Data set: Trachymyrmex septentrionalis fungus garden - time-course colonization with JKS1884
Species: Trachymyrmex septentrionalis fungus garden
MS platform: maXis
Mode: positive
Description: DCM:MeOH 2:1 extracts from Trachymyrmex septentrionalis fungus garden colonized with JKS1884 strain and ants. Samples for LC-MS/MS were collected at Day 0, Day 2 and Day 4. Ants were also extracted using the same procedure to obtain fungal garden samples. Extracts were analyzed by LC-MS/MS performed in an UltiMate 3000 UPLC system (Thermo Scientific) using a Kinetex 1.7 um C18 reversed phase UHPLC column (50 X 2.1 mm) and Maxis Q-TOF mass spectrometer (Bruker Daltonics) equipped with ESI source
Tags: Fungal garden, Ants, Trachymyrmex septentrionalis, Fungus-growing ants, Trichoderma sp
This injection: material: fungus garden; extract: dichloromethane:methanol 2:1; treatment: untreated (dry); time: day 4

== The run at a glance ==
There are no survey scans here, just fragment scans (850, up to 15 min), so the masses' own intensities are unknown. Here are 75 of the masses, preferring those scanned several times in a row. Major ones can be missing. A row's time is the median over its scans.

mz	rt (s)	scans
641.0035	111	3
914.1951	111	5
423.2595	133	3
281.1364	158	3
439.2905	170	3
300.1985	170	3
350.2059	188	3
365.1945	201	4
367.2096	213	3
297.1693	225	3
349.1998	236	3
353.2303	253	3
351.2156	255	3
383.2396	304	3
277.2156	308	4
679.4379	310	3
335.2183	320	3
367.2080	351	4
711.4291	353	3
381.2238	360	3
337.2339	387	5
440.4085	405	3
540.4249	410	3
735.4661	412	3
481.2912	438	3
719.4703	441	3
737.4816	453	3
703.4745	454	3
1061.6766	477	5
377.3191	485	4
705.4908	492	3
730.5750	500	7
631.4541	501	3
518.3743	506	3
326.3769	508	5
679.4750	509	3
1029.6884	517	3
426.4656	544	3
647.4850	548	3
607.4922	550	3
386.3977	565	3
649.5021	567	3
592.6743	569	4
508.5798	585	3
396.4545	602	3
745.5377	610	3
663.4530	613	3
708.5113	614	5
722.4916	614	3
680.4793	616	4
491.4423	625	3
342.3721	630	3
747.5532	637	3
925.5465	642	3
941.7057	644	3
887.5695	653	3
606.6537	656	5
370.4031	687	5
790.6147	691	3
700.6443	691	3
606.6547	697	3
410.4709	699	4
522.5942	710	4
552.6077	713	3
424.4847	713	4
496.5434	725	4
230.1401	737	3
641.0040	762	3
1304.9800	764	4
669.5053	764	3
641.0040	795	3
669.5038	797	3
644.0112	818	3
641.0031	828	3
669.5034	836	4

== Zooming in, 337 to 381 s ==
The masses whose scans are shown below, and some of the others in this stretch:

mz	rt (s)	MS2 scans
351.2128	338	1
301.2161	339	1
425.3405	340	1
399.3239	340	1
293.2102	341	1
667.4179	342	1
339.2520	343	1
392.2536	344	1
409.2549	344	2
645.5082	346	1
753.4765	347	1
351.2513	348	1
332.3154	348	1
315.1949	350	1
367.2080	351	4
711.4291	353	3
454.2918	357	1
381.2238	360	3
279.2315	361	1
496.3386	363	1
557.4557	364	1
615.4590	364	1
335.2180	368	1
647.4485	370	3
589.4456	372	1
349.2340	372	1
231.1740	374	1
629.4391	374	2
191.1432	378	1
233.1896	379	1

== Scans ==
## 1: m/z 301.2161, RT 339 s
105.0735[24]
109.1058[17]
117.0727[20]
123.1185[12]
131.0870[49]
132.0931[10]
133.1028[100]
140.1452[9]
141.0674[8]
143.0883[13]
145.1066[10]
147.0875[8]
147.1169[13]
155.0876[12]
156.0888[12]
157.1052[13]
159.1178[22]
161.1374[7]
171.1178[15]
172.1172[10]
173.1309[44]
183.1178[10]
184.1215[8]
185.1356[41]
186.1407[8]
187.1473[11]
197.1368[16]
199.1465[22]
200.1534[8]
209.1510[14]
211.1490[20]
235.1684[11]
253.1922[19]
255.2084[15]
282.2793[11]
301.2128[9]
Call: The ion is C20H29O2+.

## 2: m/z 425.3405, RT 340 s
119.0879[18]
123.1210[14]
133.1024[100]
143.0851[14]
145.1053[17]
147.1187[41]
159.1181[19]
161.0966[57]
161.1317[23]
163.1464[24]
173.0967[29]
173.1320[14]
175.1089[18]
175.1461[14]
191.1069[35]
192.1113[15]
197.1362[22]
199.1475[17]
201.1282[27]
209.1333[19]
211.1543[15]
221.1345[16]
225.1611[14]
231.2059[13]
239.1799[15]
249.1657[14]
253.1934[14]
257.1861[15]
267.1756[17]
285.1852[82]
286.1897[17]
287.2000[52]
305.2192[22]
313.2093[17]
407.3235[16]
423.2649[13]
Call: Ion formula probably C29H45O2+.

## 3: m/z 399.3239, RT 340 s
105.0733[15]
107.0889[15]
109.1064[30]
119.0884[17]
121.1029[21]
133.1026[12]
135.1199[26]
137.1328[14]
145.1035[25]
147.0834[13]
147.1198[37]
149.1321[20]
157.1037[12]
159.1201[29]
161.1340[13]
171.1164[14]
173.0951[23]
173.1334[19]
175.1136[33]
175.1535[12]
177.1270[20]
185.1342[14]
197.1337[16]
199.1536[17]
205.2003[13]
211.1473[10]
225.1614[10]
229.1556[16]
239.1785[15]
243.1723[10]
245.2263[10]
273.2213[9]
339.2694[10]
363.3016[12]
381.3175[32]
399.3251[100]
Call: The ion is C27H43O2+. This scan alone may not settle the call.

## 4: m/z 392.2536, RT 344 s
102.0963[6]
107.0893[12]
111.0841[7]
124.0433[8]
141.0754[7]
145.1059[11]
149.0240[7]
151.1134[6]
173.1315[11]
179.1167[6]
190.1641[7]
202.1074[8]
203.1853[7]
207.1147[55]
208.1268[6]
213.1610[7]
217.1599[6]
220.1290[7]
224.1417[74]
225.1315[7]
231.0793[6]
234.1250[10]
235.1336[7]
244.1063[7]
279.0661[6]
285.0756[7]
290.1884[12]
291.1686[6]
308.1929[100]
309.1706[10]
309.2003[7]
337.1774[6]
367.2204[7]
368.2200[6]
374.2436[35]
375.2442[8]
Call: Likely formula C21H33N3O4 ([M+H]+, ion C21H34N3O4+).
Peaks:
m/z 149.0240 C8H5O3+
m/z 151.1134 C10H15O+
m/z 202.1074 C9H16NO4+
m/z 207.1147 C11H15N2O2+
m/z 213.1610 C11H21N2O2+
m/z 217.1599 C15H21O+
m/z 220.1290 C8H18N3O4+
m/z 234.1250 C12H16N3O2+
m/z 235.1336 C14H19O3+
m/z 290.1884 C16H24N3O2+
m/z 309.1706 C15H23N3O4+•
m/z 374.2436 C21H32N3O3+
Chance of each structure for C21H33N3O4 [M+H]+:
CC(C)(C)C(=O)Nc1cc(NC(=O)C(C)(C)C)c(O)c(NC(=O)C(C)(C)C)c1 (in silico) 0.08
CC(C)CNC(=O)C(NC(=O)CC(C)C)C1CCN(C(=O)c2ccco2)CC1 0.05
not listed 0.87

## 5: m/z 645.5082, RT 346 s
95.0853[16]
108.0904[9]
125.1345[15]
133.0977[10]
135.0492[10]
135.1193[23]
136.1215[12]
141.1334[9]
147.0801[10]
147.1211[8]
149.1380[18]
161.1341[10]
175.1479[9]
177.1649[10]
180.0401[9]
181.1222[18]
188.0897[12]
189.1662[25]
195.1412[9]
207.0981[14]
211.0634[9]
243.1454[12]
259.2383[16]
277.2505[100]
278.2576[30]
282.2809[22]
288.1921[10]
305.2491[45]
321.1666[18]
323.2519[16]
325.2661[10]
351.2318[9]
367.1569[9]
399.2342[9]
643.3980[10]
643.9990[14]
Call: The ion is C40H69O6+. This scan alone may not settle the call. Some main peaks are unassigned, so the spectrum may be mixed.

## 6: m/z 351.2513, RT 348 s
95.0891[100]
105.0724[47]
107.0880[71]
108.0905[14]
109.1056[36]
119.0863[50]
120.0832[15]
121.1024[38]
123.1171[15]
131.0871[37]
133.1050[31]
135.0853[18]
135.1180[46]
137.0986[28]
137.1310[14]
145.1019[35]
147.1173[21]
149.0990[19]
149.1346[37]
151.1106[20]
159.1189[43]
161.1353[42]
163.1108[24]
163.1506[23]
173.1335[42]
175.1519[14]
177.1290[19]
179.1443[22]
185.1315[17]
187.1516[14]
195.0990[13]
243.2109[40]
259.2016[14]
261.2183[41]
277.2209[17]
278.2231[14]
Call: The ion is C21H35O4+. Some main peaks are unassigned, so the spectrum may be mixed.

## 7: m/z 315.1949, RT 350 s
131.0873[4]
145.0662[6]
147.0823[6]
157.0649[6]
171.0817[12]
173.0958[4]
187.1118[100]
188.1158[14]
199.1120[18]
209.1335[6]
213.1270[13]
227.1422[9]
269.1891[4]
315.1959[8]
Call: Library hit: 1,4a-dimethyl-9-oxo-7-propan-2-yl-3,4,10,10a-tetrahydro-2H-phenanthrene-1-carboxylic acid; C20H26O3; [M+H]+; CC(C)c1ccc2c(c1)C(=O)CC1C(C)(C(=O)O)CCCC21C. No standard was run, so an isomer is possible. (Lipids and lipid-like molecules > Prenol lipids).
Peaks:
m/z 131.0873 C10H11+
m/z 145.0662 C10H9O+
m/z 147.0823 C10H11O+
m/z 157.0649 C11H9O+
m/z 171.0817 C12H11O+
m/z 187.1118 C13H15O+
m/z 199.1120 C14H15O+
m/z 209.1335 C16H17+
m/z 213.1270 C15H17O+
m/z 315.1959 precursor

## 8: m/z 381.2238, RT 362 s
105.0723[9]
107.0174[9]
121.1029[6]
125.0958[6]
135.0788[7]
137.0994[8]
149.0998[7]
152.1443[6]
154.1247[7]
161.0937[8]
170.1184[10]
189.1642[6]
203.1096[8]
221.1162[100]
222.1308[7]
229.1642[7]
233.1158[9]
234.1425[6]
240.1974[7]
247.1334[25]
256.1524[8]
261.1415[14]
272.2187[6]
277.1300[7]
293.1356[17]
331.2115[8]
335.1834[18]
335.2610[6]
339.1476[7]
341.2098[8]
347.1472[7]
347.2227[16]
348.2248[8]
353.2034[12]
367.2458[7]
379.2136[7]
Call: Likely formula C19H34O6 ([M+Na]+, ion C19H34NaO6+). This scan alone may not settle the call.
Peaks:
m/z 125.0958 C8H13O+
m/z 135.0788 C7H12NaO+
m/z 161.0937 C9H14NaO+
m/z 189.1642 C14H21+
m/z 221.1162 C11H18NaO3+
m/z 233.1158 C12H18NaO3+
m/z 247.1334 C13H20NaO3+
m/z 293.1356 C14H22NaO5+
m/z 335.1834 C17H28NaO5+
Chance of each structure for C19H34O6 [M+Na]+:
CCCCCC(OO)C1CC(C=CCCCCCCC(=O)OC)OO1 (in silico) 0.09
not listed 0.91

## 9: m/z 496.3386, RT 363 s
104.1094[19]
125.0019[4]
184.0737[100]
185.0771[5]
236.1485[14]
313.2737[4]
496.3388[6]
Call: The ion is C24H51NO7P+.
Peaks:
m/z 184.0737 C5H15NO4P+
m/z 496.3388 precursor

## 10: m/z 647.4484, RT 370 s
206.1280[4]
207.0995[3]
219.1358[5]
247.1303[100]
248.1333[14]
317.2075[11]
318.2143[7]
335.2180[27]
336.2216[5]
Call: The ion is C36H64NaO8+.
Peaks:
m/z 219.1358 C12H20NaO2+
m/z 247.1303 C13H20NaO3+

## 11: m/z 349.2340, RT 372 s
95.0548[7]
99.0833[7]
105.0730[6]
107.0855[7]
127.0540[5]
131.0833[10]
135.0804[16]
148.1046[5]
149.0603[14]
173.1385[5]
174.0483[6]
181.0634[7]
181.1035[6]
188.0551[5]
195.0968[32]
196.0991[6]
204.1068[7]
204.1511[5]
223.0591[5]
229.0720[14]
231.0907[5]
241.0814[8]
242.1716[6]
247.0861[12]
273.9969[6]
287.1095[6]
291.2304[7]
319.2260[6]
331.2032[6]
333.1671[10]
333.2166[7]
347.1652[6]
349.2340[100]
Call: Mass differences fit CH2O to 319.2260. Fragments with one fitting formula: 107.0855 C8H11+. Formula: undetermined. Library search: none.

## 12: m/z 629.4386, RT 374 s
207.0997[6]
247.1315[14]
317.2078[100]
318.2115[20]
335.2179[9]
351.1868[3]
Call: Ion formula probably C36H62NaO7+. This ion alone may not settle the call.

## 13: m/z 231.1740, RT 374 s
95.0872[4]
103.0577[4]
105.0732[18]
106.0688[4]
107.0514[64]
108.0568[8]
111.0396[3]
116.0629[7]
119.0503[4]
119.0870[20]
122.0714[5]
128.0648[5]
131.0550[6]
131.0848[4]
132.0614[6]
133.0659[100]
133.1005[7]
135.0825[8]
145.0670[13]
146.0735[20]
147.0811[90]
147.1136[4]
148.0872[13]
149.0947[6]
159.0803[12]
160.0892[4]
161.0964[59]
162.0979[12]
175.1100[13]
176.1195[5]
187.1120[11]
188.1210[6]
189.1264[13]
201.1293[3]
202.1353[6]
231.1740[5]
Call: Ion formula probably C16H23O+.
Peaks:
m/z 119.0870 C9H11+
m/z 133.0659 C9H9O+
m/z 146.0735 C10H10O+•
m/z 147.0811 C10H11O+
m/z 159.0803 C11H11O+
m/z 161.0964 C11H13O+
m/z 187.1120 C13H15O+
m/z 231.1740 precursor

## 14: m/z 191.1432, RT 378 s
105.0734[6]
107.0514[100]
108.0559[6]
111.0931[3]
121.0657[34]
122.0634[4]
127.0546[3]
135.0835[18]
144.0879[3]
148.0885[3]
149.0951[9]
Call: Ion formula probably C13H19O+. The call may need more than this one scan. Some main peaks are unassigned, so the spectrum may be mixed.

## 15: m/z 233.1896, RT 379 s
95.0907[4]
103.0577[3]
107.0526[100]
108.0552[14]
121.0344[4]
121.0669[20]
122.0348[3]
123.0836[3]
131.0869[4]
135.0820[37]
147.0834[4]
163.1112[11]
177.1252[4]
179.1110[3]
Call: Ion formula probably C16H25O+. This scan alone may not settle the call. Some main peaks are unassigned, so the spectrum may be mixed.

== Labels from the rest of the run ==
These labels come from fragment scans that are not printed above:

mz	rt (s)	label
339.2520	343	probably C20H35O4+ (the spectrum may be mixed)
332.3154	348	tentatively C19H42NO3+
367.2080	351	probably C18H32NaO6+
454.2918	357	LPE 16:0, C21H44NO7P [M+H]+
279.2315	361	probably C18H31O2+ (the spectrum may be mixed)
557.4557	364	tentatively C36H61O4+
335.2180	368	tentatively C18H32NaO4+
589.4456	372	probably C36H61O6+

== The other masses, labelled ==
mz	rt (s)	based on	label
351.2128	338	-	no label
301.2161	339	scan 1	probably C20H29O2+
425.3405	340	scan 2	tentatively C29H45O2+
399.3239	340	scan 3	probably C27H43O2+
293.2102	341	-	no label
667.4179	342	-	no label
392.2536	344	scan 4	probably C21H33N3O4 [M+H]+
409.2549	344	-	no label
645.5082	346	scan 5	probably C40H69O6+ (the spectrum may be mixed)
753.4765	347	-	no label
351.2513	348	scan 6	probably C21H35O4+ (the spectrum may be mixed)
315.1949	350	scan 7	putatively 1,4a-dimethyl-9-oxo-7-propan-2-yl-3,4,10,10a-tetrahydro-2H-phenanthrene-1-carboxylic acid, C20H26O3 [M+H]+
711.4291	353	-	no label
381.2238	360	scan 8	probably C19H34O6 [M+Na]+
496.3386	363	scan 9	C24H51NO7P+
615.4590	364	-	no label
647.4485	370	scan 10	C36H64NaO8+
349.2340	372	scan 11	no label
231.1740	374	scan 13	tentatively C16H23O+
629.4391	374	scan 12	tentatively C36H62NaO7+
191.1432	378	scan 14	tentatively C13H19O+ (the spectrum may be mixed)
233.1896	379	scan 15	tentatively C16H25O+ (the spectrum may be mixed)